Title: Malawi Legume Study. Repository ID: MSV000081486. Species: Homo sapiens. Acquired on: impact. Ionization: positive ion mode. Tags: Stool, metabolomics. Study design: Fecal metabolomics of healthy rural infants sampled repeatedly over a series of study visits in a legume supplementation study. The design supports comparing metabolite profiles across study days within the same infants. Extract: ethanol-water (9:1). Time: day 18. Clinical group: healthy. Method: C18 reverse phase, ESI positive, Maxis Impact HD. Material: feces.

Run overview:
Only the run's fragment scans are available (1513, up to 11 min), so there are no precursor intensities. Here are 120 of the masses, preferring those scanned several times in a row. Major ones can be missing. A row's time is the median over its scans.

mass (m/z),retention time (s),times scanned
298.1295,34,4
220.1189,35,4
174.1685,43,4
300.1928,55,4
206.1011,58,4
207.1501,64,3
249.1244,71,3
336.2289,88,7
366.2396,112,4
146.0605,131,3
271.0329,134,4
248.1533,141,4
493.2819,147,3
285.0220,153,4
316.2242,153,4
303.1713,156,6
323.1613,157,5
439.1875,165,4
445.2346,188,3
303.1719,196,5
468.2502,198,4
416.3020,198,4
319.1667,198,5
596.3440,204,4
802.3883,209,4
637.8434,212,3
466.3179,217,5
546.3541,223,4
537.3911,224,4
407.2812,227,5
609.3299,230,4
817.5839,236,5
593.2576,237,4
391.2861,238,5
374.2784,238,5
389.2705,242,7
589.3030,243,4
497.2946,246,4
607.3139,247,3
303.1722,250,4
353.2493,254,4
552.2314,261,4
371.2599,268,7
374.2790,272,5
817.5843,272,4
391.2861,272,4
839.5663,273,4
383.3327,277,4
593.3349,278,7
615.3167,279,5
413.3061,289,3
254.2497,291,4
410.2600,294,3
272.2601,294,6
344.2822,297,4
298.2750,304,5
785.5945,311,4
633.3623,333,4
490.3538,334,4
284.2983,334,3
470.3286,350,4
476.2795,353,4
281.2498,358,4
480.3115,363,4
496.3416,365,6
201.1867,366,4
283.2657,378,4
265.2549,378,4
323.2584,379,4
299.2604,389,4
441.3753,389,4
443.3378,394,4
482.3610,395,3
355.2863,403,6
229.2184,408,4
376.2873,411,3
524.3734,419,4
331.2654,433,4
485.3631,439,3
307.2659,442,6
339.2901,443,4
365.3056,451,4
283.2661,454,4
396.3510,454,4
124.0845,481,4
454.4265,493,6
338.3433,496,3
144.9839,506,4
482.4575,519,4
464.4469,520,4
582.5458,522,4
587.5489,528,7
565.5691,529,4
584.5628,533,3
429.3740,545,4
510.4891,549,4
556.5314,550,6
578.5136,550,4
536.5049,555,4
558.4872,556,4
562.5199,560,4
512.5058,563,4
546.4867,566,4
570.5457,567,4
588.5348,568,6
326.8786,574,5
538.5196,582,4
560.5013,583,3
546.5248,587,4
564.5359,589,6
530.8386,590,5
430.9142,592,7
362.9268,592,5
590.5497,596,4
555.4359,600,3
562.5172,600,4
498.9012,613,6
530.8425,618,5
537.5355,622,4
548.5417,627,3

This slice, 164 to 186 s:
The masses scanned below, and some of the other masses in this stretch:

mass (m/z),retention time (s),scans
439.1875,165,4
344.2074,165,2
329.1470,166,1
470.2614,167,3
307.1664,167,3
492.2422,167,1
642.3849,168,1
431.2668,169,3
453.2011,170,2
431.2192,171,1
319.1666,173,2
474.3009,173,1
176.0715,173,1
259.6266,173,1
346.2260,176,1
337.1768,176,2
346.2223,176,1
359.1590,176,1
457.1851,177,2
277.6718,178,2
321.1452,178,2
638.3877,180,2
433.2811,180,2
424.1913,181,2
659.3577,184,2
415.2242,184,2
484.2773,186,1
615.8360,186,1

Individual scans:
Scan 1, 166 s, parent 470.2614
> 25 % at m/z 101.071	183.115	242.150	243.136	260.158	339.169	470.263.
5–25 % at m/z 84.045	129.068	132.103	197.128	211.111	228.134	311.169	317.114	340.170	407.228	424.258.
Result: C21H36N5O7+; most likely C21H35N5O7 as [M+H]+. No structure assigned. Likely class: Polypeptides.
Assigned peaks:
- 470.263 precursor
- 424.258 C20H34N5O5+ loss of CH2O2
- 407.228 C20H31N4O5+ loss of CH5NO2
- 317.114 C11H17N4O7+ loss of C10H19N
- 243.136 C11H19N2O4+
- 242.150 C11H20N3O3+
- 228.134 C10H18N3O3+
- 183.115 C9H15N2O2+
- 132.103 C6H14NO2+
- 101.071 C4H9N2O+
- 84.045 C4H6NO+
Ranked candidates for C21H35N5O7 [M+H]+:
- 0.12 CC(C)CC(NC(=O)C(CCC(N)=O)NC(=O)C(NC(=O)C1CCC(=O)N1)C(C)C)C(=O)O (in silico)
- 0.07 CCC(C)C(NC(=O)C(CCC(N)=O)NC(=O)C(NC(=O)C1CCC(=O)N1)C(C)C)C(=O)O (in silico)
- 0.81 not listed

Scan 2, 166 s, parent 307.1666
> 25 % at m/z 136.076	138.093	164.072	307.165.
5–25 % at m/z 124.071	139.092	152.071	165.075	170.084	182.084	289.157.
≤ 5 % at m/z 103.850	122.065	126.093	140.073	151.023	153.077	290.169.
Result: Ion formula C16H23N2O4+; adduct and structure open.
Assigned peaks:
- 307.165 precursor
- 289.157 C16H21N2O3+ loss of H2O
- 164.072 C9H10NO2+ loss of C7H13NO2
- 152.071 C8H10NO2+ loss of C8H13NO2
- 138.093 C8H12NO+ loss of C8H11NO3
- 136.076 C8H10NO+ loss of C8H13NO3
- 126.093 C7H12NO+ loss of C9H11NO3

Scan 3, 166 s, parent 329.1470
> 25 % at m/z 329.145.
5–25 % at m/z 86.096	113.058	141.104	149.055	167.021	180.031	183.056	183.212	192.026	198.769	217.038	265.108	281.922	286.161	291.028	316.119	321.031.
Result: By mass alone: 141.104 C7H13N2O+, 86.096 C5H12N+. Often a marker: 86.096 (leucine or isoleucine immonium); isomers are possible. No confident formula. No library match.

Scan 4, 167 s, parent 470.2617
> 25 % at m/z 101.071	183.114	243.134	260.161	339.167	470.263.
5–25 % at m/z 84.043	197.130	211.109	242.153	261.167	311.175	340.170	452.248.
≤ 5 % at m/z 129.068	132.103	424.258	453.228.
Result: C21H36N5O7+; most likely C21H35N5O7 as [M+H]+. No structure assigned. Likely class: Polypeptides.
Assigned peaks:
- 470.263 precursor
- 424.258 C20H34N5O5+ loss of CH2O2
- 339.167 C15H23N4O5+ loss of C6H13NO2
- 260.161 C11H22N3O4+
- 211.109 C10H15N2O3+
- 197.130 C10H17N2O2+
- 183.114 C9H15N2O2+
- 132.103 C6H14NO2+
- 129.068 C5H9N2O2+
- 101.071 C4H9N2O+
Ranked candidates for C21H35N5O7 [M+H]+:
- 0.12 CC(C)CC(NC(=O)C(CCC(N)=O)NC(=O)C(NC(=O)C1CCC(=O)N1)C(C)C)C(=O)O (in silico)
- 0.07 CCC(C)C(NC(=O)C(CCC(N)=O)NC(=O)C(NC(=O)C1CCC(=O)N1)C(C)C)C(=O)O (in silico)
- 0.81 not listed

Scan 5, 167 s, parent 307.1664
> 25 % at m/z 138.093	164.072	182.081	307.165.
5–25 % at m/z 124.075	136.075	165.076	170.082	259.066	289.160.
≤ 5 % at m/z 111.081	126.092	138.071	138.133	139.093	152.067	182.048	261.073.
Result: Ion formula C16H23N2O4+; adduct and structure open.
Assigned peaks:
- 182.081 C9H12NO3+ loss of C7H11NO
- 170.082 C8H12NO3+ loss of C8H11NO
- 164.072 C9H10NO2+ loss of C7H13NO2
- 138.093 C8H12NO+ loss of C8H11NO3
- 136.075 C8H10NO+ loss of C8H13NO3
- 126.092 C7H12NO+ loss of C9H11NO3

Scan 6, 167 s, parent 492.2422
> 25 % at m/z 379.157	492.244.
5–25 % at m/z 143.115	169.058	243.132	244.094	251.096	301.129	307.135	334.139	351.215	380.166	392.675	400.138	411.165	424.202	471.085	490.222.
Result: Appears at about the same time as scan 1, and the two masses fit one molecule, C21H35N5O7, as [M+H]+ there and [M+Na]+ here. So this ion is probably C21H35N5NaO7+.
Assigned peaks:
- 492.244 precursor
- 379.157 C15H24N4NaO6+ loss of C6H11NO

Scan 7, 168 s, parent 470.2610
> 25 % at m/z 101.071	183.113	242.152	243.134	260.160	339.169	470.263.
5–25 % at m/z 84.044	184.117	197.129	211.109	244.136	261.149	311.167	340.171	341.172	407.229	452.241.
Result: Tentative composition C21H36N5O7+. A better scan would help confirm this.
Assigned peaks:
- 470.263 precursor
- 407.229 C20H31N4O5+ loss of CH5NO2
- 339.169 C15H23N4O5+ loss of C6H13NO2
- 261.149 C16H21O3+
- 260.160 C11H22N3O4+
- 243.134 C11H19N2O4+
- 242.152 C11H20N3O3+
- 211.109 C10H15N2O3+
- 197.129 C10H17N2O2+
- 183.113 C9H15N2O2+
- 101.071 C4H9N2O+
- 84.044 C4H6NO+

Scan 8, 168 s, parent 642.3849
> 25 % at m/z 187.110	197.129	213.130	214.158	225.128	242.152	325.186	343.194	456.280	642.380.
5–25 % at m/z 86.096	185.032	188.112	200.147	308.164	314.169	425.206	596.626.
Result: C29H52N7O9+; most likely C29H51N7O9 as [M+H]+. No structure assigned. A better scan would help confirm this.
Assigned peaks:
- 642.380 precursor
- 425.206 C19H29N4O7+
- 242.152 C11H20N3O3+
- 225.128 C16H17O+
- 197.129 C10H17N2O2+
- 187.110 C8H15N2O3+
- 86.096 C5H12N+

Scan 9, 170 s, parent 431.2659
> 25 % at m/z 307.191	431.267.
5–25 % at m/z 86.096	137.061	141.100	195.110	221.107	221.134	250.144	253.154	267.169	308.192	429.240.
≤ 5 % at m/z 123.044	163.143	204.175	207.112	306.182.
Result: Tentative composition C23H35N4O4+. This spectrum alone may not be enough to confirm it.
Assigned peaks:
- 431.267 precursor
- 307.191 C18H27O4+ loss of C5H8N4
- 306.182 C16H24N3O3+ loss of C7H11NO
- 253.154 C13H21N2O3+ loss of C10H14N2O
- 250.144 C14H20NO3+ loss of C9H15N3O
- 221.134 C17H17+
- 221.107 C15H13N2+
- 207.112 C6H15N4O4+
- 204.175 C14H22N+
- 195.110 C5H15N4O4+
- 137.061 C8H9O2+
- 123.044 C7H7O2+
- 86.096 C5H12N+
Ranked candidates for C23H34N4O4 [M+H]+:
- 0.09 CC(C)CC(N)C(=O)NC(CC(C)C)C(=O)NC(Cc1c[nH]c2ccccc12)C(=O)O
- 0.06 CCC(C)C(N)C(=O)NC(CC(C)C)C(=O)NC(Cc1c[nH]c2ccccc12)C(=O)O
- 0.06 CCC(C)C(NC(=O)C(N)CC(C)C)C(=O)NC(Cc1c[nH]c2ccccc12)C(=O)O
- 0.04 CCC(C)C(N)C(=O)NC(C(=O)NC(Cc1c[nH]c2ccccc12)C(=O)O)C(C)CC
- 0.75 not listed

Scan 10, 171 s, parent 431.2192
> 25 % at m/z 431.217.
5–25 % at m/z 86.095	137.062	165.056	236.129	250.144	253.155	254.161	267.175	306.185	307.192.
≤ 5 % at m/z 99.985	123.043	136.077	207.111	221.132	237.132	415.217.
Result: Tentative composition C23H31N2O6+.
Assigned peaks:
- 431.217 precursor
- 307.192 C18H27O4+ loss of C5H4N2O2
- 306.185 C21H24NO+ loss of C2H7NO5
- 267.175 C19H23O+ loss of C4H8N2O5
- 253.155 C13H21N2O3+ loss of C10H10O3
- 250.144 C14H20NO3+ loss of C9H11NO3
- 236.129 C13H18NO3+ loss of C10H13NO3
- 221.132 C17H17+
- 165.056 C9H9O3+
- 137.062 C8H9O2+
- 136.077 C8H10NO+
- 123.043 C7H7O2+

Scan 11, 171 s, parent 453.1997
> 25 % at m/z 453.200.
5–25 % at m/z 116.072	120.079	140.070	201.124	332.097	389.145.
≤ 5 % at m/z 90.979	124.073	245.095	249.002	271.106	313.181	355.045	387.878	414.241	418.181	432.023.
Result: C23H30N2NaO6+; most likely C23H30N2O6 as [M+Na]+. No structure assigned. Another ion of the same compound would help confirm this.
Assigned peaks:
- 453.200 precursor
- 271.106 C13H16N2NaO3+ loss of C10H14O3
- 140.070 C5H11NNaO2+
- 124.073 C5H11NNaO+
- 120.079 C6H11NNa+
- 116.072 C5H10NO2+
- 90.979 C3NaO2+

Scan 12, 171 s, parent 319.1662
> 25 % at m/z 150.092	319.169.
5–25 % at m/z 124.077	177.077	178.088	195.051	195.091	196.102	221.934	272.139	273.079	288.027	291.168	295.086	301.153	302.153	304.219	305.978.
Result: C17H23N2O4+; most likely C17H22N2O4 as [M+H]+. No structure assigned. A better scan would help confirm this.
Assigned peaks:
- 319.169 precursor
- 178.088 C10H12NO2+ loss of C7H11NO2
- 150.092 C9H12NO+ loss of C8H11NO3
- 124.077 C7H10NO+ loss of C10H13NO3

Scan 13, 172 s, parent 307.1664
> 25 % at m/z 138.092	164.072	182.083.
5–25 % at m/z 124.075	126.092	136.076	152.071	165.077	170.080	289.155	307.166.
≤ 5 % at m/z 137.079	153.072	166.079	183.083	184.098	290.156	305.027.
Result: Ion formula C16H23N2O4+; adduct and structure open.
Assigned peaks:
- 307.166 precursor
- 289.155 C16H21N2O3+ loss of H2O
- 184.098 C9H14NO3+ loss of C7H9NO
- 182.083 C9H12NO3+ loss of C7H11NO
- 164.072 C9H10NO2+ loss of C7H13NO2
- 152.071 C8H10NO2+ loss of C8H13NO2
- 138.092 C8H12NO+ loss of C8H11NO3
- 136.076 C8H10NO+ loss of C8H13NO3
- 126.092 C7H12NO+ loss of C9H11NO3
- 124.075 C7H10NO+ loss of C9H13NO3

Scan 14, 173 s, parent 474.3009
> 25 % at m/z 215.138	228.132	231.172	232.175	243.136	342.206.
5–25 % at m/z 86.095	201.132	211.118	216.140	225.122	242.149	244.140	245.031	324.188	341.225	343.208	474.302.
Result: By mass alone: 86.095 C5H12N+. No confident formula. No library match.

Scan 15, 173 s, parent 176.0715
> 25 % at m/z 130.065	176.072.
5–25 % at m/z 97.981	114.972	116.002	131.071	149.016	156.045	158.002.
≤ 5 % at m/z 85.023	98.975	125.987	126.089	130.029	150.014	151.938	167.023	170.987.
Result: C10H10NO2+; most likely C10H9NO2 as [M+H]+. No structure assigned. A better scan would help confirm this.
Assigned peaks:
- 176.072 precursor
- 130.065 C9H8N+ loss of CH2O2
Ranked candidates for C10H9NO2 [M+H]+:
- 0.27 Indole-3-acetic acid, O=C(O)Cc1c[nH]c2ccccc12
- 0.73 not listed

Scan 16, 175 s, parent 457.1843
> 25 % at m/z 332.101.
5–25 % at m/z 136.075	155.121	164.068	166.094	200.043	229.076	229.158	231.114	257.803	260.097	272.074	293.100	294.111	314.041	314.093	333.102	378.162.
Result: No confident formula. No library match.

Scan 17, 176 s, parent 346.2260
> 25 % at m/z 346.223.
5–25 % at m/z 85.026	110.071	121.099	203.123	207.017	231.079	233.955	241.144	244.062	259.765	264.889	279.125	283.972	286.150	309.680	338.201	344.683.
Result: Tentative composition C17H32NO6+. A better scan would help confirm this.

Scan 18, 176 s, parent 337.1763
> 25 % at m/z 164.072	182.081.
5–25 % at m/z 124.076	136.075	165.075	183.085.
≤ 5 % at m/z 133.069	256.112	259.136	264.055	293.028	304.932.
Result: C17H25N2O5+; most likely C17H24N2O5 as [M+H]+. No structure assigned. A better scan would help confirm this.
Assigned peaks:
- 182.081 C9H12NO3+ loss of C8H13NO2
- 164.072 C9H10NO2+ loss of C8H15NO3
- 136.075 C8H10NO+
- 124.076 C7H10NO+

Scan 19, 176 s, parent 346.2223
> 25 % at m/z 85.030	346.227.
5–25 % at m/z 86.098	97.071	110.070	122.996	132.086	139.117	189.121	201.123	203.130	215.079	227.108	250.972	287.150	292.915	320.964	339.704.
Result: Tentative composition C17H32NO6+. A better scan would help confirm this.

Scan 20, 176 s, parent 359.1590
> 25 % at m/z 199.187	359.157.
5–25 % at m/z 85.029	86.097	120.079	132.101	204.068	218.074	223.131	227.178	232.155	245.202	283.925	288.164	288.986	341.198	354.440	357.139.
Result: Appears at about the same time as scan 18, and the two masses fit one molecule, C17H24N2O5, as [M+H]+ there and [M+Na]+ here. The ion is then C17H24N2NaO5+.

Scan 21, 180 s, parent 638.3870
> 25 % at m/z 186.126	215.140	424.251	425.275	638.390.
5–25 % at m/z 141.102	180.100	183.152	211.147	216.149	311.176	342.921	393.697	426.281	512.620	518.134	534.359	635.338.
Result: C30H52N7O8+; most likely C30H51N7O8 as [M+H]+. No structure assigned. Likely class: Polypeptides.
Assigned peaks:
- 638.390 precursor
- 424.251 C15H34N7O7+
- 215.140 C10H19N2O3+
- 211.147 C11H19N2O2+
- 183.152 C10H19N2O+

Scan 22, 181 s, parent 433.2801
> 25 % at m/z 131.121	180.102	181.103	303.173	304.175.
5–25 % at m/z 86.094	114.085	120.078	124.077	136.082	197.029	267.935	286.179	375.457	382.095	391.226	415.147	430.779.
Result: No confident formula. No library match.

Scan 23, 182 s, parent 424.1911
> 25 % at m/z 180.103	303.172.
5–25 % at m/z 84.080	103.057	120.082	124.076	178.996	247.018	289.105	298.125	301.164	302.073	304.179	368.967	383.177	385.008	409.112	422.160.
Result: By mass alone: 120.082 C8H10N+, 84.080 C5H10N+. Formula candidates: C20H30N3O5S+ 0.08. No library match.

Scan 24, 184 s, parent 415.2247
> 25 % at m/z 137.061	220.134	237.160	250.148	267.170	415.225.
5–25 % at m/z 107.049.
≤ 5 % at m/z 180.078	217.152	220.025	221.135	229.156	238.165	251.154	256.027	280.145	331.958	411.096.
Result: C23H31N2O5+; most likely C23H30N2O5 as [M+H]+. No structure assigned. Likely class: Phenols.
Assigned peaks:
- 415.225 precursor
- 267.170 C14H23N2O3+ loss of C9H8O2
- 237.160 C13H21N2O2+ loss of C10H10O3
- 229.156 C11H21N2O3+ loss of C12H10O2
- 220.134 C13H18NO2+ loss of C10H13NO3
- 220.025 C10H6NO5+ loss of C13H25N
- 137.061 C8H9O2+
- 107.049 C7H7O+
Ranked candidates for C23H30N2O5 [M+H]+:
- 0.20 COc1cc(CCC(=O)NCCCCNC(=O)CCc2ccc(O)cc2)ccc1O (in silico)
- 0.80 not listed

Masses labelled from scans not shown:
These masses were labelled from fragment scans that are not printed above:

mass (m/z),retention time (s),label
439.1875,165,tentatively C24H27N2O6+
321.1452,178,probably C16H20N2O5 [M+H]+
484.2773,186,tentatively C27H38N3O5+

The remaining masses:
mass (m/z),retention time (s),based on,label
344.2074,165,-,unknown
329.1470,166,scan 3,unknown
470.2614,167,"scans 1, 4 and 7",probably C21H35N5O7 [M+H]+
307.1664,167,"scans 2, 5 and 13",C16H23N2O4+
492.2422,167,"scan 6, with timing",probably [M+Na]+ of the molecule that gives 470.2614 (C21H35N5O7)
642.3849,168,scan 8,probably C29H51N7O9 [M+H]+
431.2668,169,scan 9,tentatively C23H35N4O4+
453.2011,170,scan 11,probably C23H30N2O6 [M+Na]+
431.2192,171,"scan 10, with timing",probably [M+H]+ of the molecule that gives 453.2011 (C23H30N2O6)
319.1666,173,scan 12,probably C17H22N2O4 [M+H]+
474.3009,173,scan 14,unknown
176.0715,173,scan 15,probably C10H9NO2 [M+H]+
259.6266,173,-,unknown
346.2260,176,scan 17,tentatively C17H32NO6+
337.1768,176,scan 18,probably C17H24N2O5 [M+H]+
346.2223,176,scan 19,tentatively C17H32NO6+
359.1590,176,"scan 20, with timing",probably [M+Na]+ of the molecule that gives 337.1768 (C17H24N2O5)
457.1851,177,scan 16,unknown
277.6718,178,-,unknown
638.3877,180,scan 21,probably C30H51N7O8 [M+H]+
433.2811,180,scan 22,unknown
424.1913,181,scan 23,unknown
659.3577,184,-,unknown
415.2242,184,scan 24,probably C23H30N2O5 [M+H]+
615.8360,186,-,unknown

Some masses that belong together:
- At 167 s, 2 masses probably come from one molecule, C21H35N5O7: 470.2614 [M+H]+ and 492.2422 [M+Na]+.
- At 170 s, 2 masses probably come from one molecule, C23H30N2O6: 453.2011 [M+Na]+ and 431.2192 [M+H]+.
- At 176 s, 2 masses probably come from one molecule, C17H24N2O5: 337.1768 [M+H]+ and 359.1590 [M+Na]+.